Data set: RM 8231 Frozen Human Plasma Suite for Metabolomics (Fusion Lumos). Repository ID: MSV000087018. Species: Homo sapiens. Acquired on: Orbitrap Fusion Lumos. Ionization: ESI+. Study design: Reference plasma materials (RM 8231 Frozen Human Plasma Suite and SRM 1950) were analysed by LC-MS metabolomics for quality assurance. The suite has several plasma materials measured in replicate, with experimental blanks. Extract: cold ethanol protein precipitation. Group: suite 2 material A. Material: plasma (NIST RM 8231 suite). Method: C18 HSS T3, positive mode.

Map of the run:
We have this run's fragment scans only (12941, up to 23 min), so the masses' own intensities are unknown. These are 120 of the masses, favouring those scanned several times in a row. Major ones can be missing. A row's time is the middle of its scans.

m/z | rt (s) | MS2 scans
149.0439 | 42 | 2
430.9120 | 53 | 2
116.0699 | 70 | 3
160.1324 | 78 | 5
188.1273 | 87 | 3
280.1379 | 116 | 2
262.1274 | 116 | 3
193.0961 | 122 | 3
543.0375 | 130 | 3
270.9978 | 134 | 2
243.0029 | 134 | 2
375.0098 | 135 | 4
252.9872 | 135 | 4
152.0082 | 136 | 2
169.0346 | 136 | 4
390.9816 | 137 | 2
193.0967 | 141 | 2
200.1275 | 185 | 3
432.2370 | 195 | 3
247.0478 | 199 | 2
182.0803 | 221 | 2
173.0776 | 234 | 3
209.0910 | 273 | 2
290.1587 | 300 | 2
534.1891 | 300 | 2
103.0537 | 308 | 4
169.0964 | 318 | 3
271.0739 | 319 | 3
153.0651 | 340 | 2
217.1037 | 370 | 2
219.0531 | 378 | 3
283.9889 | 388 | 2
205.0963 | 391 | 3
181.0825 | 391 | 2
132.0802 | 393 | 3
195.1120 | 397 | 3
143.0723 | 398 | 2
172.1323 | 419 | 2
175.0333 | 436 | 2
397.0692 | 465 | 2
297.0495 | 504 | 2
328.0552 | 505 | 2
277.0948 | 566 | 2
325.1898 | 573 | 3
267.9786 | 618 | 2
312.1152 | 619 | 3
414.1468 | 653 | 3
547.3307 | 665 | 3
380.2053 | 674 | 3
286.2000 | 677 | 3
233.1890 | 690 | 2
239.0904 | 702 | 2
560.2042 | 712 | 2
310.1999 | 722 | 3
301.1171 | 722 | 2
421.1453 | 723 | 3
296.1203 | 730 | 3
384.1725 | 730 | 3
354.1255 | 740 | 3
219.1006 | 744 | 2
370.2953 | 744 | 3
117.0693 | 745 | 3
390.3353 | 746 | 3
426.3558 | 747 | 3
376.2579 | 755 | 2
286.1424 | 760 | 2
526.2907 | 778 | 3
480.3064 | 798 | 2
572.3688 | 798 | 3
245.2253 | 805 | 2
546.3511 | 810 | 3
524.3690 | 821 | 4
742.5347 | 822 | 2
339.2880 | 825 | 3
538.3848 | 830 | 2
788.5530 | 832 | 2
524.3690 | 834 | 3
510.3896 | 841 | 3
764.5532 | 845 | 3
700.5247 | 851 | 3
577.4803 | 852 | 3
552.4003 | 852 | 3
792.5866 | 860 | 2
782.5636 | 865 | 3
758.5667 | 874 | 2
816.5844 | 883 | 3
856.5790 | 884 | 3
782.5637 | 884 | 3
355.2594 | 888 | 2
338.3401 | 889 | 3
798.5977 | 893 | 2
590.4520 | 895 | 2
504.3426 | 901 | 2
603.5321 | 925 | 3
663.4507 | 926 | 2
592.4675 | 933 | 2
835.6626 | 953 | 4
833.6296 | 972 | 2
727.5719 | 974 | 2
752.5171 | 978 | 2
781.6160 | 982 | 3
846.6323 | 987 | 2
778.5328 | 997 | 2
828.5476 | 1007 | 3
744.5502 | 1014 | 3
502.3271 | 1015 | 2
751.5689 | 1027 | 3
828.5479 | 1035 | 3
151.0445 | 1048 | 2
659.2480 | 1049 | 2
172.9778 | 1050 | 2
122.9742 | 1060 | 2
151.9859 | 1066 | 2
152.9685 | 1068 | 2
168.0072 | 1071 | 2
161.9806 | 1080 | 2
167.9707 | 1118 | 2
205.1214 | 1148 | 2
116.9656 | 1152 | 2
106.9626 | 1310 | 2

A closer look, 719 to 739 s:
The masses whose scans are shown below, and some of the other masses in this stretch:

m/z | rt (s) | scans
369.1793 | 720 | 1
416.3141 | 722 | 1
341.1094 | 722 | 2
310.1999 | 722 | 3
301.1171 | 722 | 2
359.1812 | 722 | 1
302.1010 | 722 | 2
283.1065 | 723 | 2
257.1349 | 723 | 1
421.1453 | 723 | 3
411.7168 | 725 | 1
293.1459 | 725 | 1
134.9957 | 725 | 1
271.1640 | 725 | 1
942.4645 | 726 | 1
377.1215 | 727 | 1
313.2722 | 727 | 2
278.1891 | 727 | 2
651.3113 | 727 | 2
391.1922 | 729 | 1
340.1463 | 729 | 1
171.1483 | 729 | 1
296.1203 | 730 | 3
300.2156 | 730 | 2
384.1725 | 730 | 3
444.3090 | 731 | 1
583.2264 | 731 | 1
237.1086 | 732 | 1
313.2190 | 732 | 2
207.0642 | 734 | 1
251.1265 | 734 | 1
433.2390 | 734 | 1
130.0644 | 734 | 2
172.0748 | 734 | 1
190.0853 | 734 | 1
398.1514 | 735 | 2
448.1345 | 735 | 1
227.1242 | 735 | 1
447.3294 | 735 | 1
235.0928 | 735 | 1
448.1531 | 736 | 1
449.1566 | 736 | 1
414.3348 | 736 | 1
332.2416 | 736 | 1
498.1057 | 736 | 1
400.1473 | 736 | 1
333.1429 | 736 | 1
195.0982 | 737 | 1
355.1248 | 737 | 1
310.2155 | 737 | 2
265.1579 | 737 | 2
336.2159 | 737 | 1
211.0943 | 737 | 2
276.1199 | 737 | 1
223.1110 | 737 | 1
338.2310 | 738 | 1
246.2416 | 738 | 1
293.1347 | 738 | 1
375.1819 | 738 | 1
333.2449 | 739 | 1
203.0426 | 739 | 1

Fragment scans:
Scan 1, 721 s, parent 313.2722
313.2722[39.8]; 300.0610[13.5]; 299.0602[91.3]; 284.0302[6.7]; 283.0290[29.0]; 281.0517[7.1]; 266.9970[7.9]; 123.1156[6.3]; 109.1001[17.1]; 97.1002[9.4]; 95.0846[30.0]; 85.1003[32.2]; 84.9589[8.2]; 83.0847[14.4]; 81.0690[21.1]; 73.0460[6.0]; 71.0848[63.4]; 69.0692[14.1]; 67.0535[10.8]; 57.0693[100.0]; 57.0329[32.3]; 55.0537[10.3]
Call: Tentatively the lipid MG 16:0 (C19H38O4, [M+H-H2O]+). Estimated probability 0.63.
Assigned peaks:
m/z 313.2722 precursor
m/z 123.1156 C9H15+
m/z 109.1001 C8H13+
m/z 97.1002 C7H13+
m/z 95.0846 C7H11+
m/z 85.1003 C6H13+
m/z 83.0847 C6H11+
m/z 81.0690 C6H9+
m/z 71.0848 C5H11+
m/z 69.0692 C5H9+
m/z 67.0535 C5H7+
m/z 57.0693 C4H9+
m/z 57.0329 C3H5O+
m/z 55.0537 C4H7+

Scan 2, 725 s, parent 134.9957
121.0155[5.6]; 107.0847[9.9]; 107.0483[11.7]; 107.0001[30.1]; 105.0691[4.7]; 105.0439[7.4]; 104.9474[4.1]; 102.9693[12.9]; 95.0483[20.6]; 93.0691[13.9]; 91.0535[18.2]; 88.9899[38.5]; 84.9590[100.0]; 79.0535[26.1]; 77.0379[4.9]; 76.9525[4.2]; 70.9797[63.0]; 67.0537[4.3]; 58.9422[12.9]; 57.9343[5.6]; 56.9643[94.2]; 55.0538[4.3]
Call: Reads as calcium adduct ion (CaC2H7O4+). Estimated probability 0.93.

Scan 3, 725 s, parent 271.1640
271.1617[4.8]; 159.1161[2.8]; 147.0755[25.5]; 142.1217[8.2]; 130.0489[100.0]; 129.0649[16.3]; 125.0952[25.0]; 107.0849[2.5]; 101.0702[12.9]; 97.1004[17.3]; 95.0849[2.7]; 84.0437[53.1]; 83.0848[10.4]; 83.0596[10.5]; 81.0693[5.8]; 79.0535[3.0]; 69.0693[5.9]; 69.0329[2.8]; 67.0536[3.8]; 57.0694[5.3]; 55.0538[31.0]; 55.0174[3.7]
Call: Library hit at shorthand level: FA 8:1 amide of glutamine | C13H22N2O4 | [M+H]+.
Assigned peaks:
m/z 271.1617 precursor
m/z 147.0755 C5H11N2O3+
m/z 142.1217 C8H16NO+
m/z 130.0489 C5H8NO3+
m/z 129.0649 C5H9N2O2+
m/z 125.0952 C8H13O+
m/z 107.0849 C8H11+
m/z 101.0702 C4H9N2O+
m/z 97.1004 C7H13+
m/z 84.0437 C4H6NO+
m/z 83.0848 C6H11+
m/z 83.0596 C4H7N2+
m/z 81.0693 C6H9+
m/z 79.0535 C6H7+
m/z 69.0693 C5H9+
m/z 69.0329 C4H5O+
m/z 67.0536 C5H7+
m/z 55.0538 C4H7+
m/z 55.0174 C3H3O+

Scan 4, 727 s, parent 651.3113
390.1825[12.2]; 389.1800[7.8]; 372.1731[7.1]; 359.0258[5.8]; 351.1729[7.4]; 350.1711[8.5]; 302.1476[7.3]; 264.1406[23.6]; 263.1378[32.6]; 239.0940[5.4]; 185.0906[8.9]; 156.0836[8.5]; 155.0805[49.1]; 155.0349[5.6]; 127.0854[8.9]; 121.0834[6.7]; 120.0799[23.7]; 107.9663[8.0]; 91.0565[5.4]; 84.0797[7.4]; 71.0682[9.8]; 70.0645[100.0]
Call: Tentatively O=C(CNC(=O)C1CCCN1)NC(Cc1ccccc1)C(=O)NC(CO)C(=O)N1CCCC1C(=O)NC(Cc1ccccc1)C(=O)O or a related isomer (C33H42N6O8, [M+H]+). Estimated probability 0.69. Class: Polypeptides.
Assigned peaks:
m/z 390.1825 C14H26N6O7+•
m/z 389.1800 C19H25N4O5+
m/z 372.1731 C16H26N3O7+
m/z 302.1476 C16H20N3O3+
m/z 263.1378 C14H19N2O3+
m/z 185.0906 C8H13N2O3+
m/z 155.0805 C7H11N2O2+
m/z 127.0854 C6H11N2O+
m/z 120.0799 C8H10N+
m/z 84.0797 C5H10N+
m/z 70.0645 C4H8N+

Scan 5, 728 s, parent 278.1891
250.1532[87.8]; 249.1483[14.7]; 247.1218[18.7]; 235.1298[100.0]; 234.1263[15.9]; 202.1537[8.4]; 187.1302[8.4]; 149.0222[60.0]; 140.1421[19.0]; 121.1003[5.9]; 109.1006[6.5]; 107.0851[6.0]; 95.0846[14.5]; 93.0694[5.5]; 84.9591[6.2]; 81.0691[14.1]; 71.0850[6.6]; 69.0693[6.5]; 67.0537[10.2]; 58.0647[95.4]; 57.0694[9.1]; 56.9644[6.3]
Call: The ion is C20H24N+. This scan alone may not settle the call. Much of the strong signal is not assigned to this ion.

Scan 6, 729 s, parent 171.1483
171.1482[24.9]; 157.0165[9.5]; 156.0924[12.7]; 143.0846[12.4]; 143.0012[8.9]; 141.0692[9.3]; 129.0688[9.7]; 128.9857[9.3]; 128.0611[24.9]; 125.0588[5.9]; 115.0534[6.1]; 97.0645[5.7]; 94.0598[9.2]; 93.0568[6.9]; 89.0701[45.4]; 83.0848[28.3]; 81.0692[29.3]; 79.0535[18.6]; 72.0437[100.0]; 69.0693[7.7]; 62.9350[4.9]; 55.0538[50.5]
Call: C9H19N2O+; most likely C9H18N2O as [M+H]+. No structure assigned. Estimated probability 0.96.
Ranked candidates for C9H18N2O [M+H]+:
3-Cyclohexyl-1,1-dimethylurea, CN(C)C(=O)NC1CCCCC1, p=44%
3-butyl-2,3,6,7-tetrahydro-1,4-oxazepin-5-amine, CCCCC1COCCC(N)=N1, p=3%
something else, p=53%
Assigned peaks:
m/z 171.1482 precursor
m/z 97.0645 C6H9O+
m/z 89.0701 C3H9N2O+
m/z 83.0848 C6H11+
m/z 81.0692 C6H9+
m/z 79.0535 C6H7+
m/z 72.0437 C3H6NO+
m/z 69.0693 C5H9+
m/z 55.0538 C4H7+

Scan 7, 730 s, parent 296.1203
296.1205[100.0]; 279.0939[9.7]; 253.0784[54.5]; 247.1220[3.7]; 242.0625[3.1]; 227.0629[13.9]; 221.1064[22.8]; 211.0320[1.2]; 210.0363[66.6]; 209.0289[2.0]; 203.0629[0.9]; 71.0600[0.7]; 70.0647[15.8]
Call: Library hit: c1ccc2c(c1)N=C(N1CCNCC1)c1ccccc1S2; C17H17N3S; [M+H]+.
Assigned peaks:
m/z 296.1205 precursor
m/z 253.0784 C15H13N2S+
m/z 247.1220 C17H15N2+
m/z 227.0629 C13H11N2S+
m/z 221.1064 C15H13N2+
m/z 210.0363 C13H8NS+
m/z 203.0629 C11H11N2S+
m/z 71.0600 C3H7N2+
m/z 70.0647 C4H8N+

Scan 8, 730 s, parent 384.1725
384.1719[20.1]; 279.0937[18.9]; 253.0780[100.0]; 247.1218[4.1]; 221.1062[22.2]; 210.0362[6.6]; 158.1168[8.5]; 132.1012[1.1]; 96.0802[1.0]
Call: C21H25N3O2S, seen as [M+H]+. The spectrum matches Quetiapine, OCCOCCN1CCN(C2=Nc3ccccc3Sc3ccccc32)CC1 (MSI level 2).
Assigned peaks:
m/z 384.1719 precursor
m/z 279.0937 C17H15N2S+
m/z 253.0780 C15H13N2S+
m/z 247.1218 C17H15N2+
m/z 221.1062 C15H13N2+
m/z 210.0362 C13H8NS+
m/z 158.1168 C8H16NO2+

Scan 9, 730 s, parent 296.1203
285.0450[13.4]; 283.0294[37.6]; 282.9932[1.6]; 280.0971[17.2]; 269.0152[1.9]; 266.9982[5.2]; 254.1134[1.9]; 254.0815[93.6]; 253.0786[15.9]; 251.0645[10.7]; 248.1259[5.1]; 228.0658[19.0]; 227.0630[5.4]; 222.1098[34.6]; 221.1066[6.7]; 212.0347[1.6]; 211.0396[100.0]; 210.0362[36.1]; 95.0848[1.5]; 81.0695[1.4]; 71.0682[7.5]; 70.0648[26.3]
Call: The ion is C17H18N3S+. Much of the strong signal is not assigned to this ion.

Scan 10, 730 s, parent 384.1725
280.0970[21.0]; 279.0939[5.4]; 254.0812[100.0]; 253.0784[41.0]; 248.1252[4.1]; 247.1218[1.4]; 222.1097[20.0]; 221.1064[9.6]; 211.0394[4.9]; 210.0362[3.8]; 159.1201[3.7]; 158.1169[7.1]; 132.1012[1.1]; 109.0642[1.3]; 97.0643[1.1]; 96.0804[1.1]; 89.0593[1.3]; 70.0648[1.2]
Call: Likely Quetiapine, OCCOCCN1CCN(C2=Nc3ccccc3Sc3ccccc32)CC1 (C21H25N3O2S, [M+H]+). Much of the strong signal is not assigned to this ion.

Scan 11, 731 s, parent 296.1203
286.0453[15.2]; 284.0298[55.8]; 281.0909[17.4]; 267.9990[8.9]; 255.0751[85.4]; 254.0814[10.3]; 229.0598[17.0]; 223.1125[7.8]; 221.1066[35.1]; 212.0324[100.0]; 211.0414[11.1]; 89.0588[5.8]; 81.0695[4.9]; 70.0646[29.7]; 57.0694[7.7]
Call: The ion is C17H18N3S+. Much of the strong signal is not assigned to this ion.

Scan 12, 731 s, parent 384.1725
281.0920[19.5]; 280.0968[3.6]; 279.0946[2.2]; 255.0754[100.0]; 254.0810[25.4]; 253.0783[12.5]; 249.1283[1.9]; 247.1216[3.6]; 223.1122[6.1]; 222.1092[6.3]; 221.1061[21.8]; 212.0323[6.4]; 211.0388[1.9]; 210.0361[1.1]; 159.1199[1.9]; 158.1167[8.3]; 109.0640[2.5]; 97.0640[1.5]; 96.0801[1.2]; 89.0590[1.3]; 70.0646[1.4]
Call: The ion is C21H26N3O2S+. Much of the strong signal is not assigned to this ion.

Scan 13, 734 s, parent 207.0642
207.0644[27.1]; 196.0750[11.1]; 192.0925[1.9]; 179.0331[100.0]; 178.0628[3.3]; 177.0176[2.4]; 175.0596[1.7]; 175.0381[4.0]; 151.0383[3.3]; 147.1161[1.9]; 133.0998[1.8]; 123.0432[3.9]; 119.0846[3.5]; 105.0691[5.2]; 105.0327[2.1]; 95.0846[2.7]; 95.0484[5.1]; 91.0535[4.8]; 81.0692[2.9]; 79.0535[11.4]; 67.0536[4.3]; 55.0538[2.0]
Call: The ion is C11H11O4+. Estimated probability 0.99.
Assigned peaks:
m/z 207.0644 precursor
m/z 179.0331 C9H7O4+
m/z 105.0691 C8H9+
m/z 95.0484 C6H7O+
m/z 91.0535 C7H7+
m/z 79.0535 C6H7+
m/z 67.0536 C5H7+

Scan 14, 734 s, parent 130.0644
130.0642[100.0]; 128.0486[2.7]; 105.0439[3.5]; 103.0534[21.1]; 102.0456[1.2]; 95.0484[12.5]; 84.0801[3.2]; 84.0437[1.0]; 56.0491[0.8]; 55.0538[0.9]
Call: [M+H]+, C9H7N, c1cccc2ncccc12, Quinoline [level 2] The isomer Isoquinoline (c1ccc2cnccc2c1) fits about as well.
Assigned peaks:
m/z 130.0642 precursor
m/z 103.0534 C8H7+

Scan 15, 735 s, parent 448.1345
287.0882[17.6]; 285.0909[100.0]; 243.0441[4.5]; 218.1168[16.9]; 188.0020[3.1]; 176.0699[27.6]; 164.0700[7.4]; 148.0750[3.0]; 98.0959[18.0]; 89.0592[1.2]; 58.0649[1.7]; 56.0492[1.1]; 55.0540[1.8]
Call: Ranked ion formulas (unconfirmed): C23H21F3NO5+ 0.55. If C23H21F3NO5+: assigned product ions: 287.0882 C16H15O5+, 98.0959 C6H12N+.

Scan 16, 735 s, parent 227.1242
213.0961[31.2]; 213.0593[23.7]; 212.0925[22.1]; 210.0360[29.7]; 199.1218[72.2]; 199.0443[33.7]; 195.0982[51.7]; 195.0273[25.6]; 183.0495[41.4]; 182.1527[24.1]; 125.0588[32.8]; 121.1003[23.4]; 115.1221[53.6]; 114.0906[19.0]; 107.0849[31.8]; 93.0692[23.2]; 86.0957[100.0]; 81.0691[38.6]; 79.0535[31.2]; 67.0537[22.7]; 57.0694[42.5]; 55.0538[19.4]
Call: Neutral losses: CH4O to 195.0982. Low-mass fragments fit 115.1221 C6H15N2+, 86.0957 C5H12N+, 57.0694 C4H9+, 55.0538 C4H7+. Commonly read as 86.0957 (leucine or isoleucine immonium), though other structures fit.

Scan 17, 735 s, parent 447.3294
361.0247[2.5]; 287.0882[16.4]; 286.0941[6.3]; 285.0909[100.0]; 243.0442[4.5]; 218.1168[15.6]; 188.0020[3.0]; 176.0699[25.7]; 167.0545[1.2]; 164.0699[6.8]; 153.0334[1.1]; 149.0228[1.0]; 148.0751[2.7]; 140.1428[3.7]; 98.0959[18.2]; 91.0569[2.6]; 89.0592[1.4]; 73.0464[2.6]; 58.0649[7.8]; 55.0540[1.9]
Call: Low-mass fragments fit 98.0959 C6H12N+, 58.0649 C3H8N+.

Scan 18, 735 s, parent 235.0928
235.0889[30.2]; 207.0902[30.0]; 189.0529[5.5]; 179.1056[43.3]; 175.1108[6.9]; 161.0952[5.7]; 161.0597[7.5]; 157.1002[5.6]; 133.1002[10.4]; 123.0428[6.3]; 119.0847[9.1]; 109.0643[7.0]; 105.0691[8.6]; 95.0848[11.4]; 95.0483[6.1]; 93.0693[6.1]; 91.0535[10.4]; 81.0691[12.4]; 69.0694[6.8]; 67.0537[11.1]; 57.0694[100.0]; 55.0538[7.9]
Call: Ion formula probably C11H16NaO4+. Estimated probability 0.54.
Assigned peaks:
m/z 161.0952 C11H13O+
m/z 133.1002 C10H13+
m/z 123.0428 C7H7O2+
m/z 119.0847 C9H11+
m/z 109.0643 C7H9O+
m/z 105.0691 C8H9+
m/z 95.0848 C7H11+
m/z 95.0483 C6H7O+
m/z 93.0693 C7H9+
m/z 91.0535 C7H7+
m/z 81.0691 C6H9+
m/z 69.0694 C5H9+
m/z 67.0537 C5H7+
m/z 57.0694 C4H9+
m/z 55.0538 C4H7+

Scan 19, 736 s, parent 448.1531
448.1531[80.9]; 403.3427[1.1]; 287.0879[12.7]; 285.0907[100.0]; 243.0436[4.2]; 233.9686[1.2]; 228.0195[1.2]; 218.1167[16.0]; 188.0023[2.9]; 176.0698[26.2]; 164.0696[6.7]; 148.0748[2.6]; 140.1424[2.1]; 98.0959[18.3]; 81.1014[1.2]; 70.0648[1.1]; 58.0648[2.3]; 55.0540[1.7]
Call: Putatively Aripiprazole (C23H27Cl2N3O2, [M+H]+): O=C1CCc2ccc(OCCCCN3CCN(c4cccc(Cl)c4Cl)CC3)cc2N1.
Assigned peaks:
m/z 448.1531 precursor
m/z 285.0907 C14H19Cl2N2+
m/z 243.0436 C11H13Cl2N2+
m/z 218.1167 C13H16NO2+
m/z 188.0023 C8H8Cl2N+
m/z 176.0698 C10H10NO2+
m/z 164.0696 C9H10NO2+
m/z 148.0748 C9H10NO+
m/z 98.0959 C6H12N+
m/z 55.0540 C4H7+

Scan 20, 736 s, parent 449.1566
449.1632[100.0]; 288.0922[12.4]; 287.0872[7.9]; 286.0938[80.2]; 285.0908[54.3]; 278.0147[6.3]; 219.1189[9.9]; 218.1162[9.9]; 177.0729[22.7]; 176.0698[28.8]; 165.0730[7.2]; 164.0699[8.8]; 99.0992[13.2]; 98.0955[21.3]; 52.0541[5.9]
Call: The ion is C23H28Cl2N3O2+. The selected precursor is its M+1 isotope peak.

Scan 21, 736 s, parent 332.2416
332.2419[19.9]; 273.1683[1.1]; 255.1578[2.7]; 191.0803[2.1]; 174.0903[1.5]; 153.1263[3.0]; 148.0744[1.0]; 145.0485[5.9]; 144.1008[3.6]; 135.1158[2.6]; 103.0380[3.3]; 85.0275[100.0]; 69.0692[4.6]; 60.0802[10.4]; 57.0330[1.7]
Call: Lipid: CAR 10:0;O (C17H33NO5, [M+H]+).
Assigned peaks:
m/z 332.2419 precursor
m/z 145.0485 C6H9O4+
m/z 85.0275 C4H5O2+
m/z 69.0692 C5H9+
m/z 60.0802 C3H10N+

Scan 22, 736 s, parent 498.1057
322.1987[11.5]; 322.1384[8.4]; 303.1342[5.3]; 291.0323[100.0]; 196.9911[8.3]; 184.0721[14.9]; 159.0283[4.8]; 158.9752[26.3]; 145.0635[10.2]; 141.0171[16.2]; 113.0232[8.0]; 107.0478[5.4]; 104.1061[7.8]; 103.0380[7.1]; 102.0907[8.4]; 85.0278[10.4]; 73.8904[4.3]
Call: Low-mass fragments fit 141.0171 C6H5O4+, 104.1061 C5H14NO+, 103.0380 C4H7O3+, 102.0907 C5H12NO+, 85.0278 C4H5O2+. Ranked ion formulas (unconfirmed): C21H26NO9P2+ 0.28.

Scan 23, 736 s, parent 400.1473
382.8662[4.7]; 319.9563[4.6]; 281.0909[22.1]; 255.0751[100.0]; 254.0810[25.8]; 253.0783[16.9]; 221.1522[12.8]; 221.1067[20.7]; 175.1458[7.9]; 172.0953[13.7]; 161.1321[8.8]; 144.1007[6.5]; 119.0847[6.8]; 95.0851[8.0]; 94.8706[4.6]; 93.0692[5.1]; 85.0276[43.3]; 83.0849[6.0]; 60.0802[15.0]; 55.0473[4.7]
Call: Low-mass fragments fit 172.0953 C8H14NO3+, 144.1007 C7H14NO2+, 119.0847 C9H11+, 95.0851 C7H11+, 93.0692 C7H9+, 85.0276 C4H5O2+, 83.0849 C6H11+, 60.0802 C3H10N+. Commonly read as 85.0276 (the acylcarnitine marker), though other structures fit.

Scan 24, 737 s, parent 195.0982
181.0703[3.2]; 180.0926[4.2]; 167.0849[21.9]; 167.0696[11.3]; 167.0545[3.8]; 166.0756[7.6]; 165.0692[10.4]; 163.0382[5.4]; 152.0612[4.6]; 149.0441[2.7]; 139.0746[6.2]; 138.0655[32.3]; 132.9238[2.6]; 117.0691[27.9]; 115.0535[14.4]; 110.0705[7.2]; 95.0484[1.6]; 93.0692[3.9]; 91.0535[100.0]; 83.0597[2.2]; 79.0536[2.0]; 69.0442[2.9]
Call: Ion formula probably C9H16NaO3+. Possibly formed in the source. Estimated probability 0.76.
Assigned peaks:
m/z 139.0746 C8H11O2+
m/z 117.0691 C9H9+
m/z 91.0535 C7H7+

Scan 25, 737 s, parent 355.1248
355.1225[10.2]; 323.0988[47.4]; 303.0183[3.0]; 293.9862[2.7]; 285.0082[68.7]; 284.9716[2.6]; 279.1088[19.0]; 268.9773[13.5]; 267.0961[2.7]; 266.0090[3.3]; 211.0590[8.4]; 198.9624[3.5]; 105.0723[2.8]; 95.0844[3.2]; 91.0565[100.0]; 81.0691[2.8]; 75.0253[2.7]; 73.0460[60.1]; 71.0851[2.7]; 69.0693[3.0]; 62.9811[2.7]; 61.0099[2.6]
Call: Ion formula probably C17H20N2NaO5+. Another ion of the same compound would help confirm this. Much of the strong signal is not assigned to this ion.

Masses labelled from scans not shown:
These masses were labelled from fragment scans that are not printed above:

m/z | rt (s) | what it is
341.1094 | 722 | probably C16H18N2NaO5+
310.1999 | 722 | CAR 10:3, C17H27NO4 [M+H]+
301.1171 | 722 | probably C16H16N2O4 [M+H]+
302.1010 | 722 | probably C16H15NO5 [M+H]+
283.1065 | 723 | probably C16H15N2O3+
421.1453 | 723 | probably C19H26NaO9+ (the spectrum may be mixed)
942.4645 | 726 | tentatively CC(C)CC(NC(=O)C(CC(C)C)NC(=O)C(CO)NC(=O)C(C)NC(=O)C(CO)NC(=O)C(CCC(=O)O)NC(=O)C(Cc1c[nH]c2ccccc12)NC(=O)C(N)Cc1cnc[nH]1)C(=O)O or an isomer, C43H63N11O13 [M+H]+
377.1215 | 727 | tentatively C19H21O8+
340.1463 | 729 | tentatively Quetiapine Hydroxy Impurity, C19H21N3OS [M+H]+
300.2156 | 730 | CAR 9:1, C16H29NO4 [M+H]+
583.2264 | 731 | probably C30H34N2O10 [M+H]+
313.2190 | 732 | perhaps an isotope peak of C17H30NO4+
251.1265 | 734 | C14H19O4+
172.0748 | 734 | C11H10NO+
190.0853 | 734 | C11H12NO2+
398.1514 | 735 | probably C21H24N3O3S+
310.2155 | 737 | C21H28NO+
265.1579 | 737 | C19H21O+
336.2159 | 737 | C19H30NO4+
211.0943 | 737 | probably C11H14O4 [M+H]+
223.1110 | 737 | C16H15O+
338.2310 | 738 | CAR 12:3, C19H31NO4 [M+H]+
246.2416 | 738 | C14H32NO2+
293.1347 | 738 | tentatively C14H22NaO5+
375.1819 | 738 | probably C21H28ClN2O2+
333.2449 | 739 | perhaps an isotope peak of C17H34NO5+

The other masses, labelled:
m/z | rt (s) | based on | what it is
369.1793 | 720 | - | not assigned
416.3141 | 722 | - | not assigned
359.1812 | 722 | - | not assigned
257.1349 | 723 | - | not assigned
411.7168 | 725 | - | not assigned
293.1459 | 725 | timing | probably [M+Na]+ of the molecule that gives 271.1640 (putatively FA 8:1 amide of glutamine)
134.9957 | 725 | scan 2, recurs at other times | probably a calcium adduct ion (perhaps background, or a peak's tail)
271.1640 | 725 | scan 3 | putatively FA 8:1 amide of glutamine, C13H22N2O4 [M+H]+
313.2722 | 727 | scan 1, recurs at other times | tentatively MG 16:0, C19H38O4 [M+H-H2O]+ (perhaps background, or a peak's tail)
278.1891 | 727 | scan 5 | probably C20H24N+ (the spectrum may be mixed)
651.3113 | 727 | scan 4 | tentatively O=C(CNC(=O)C1CCCN1)NC(Cc1ccccc1)C(=O)NC(CO)C(=O)N1CCCC1C(=O)NC(Cc1ccccc1)C(=O)O or an isomer, C33H42N6O8 [M+H]+
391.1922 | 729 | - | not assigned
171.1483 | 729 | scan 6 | probably C9H18N2O [M+H]+
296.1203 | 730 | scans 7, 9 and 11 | putatively c1ccc2c(c1)N=C(N1CCNCC1)c1ccccc1S2, C17H17N3S [M+H]+
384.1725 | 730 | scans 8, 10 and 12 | putatively Quetiapine, C21H25N3O2S [M+H]+
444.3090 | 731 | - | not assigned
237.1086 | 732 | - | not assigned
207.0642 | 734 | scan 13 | C11H11O4+
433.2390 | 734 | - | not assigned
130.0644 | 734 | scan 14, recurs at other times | putatively Quinoline or an isomer, C9H7N [M+H]+ (perhaps background, or a peak's tail)
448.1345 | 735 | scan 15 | not assigned
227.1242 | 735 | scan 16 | not assigned
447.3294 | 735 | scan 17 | not assigned
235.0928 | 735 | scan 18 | tentatively C11H16NaO4+
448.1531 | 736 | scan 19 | putatively Aripiprazole, C23H27Cl2N3O2 [M+H]+
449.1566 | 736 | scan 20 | perhaps an isotope peak of C23H28Cl2N3O2+
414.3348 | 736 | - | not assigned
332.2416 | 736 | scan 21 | CAR 10:0;O, C17H33NO5 [M+H]+
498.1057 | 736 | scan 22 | not assigned
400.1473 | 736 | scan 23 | not assigned
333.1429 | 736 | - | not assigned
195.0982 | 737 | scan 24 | tentatively C9H16NaO3+
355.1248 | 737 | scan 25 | tentatively C17H20N2NaO5+ (the spectrum may be mixed)
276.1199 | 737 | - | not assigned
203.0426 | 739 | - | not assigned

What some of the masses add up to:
- At 725 s, 2 masses probably come from one molecule, putatively FA 8:1 amide of glutamine (C13H22N2O4): 271.1640 [M+H]+ and 293.1459 [M+Na]+.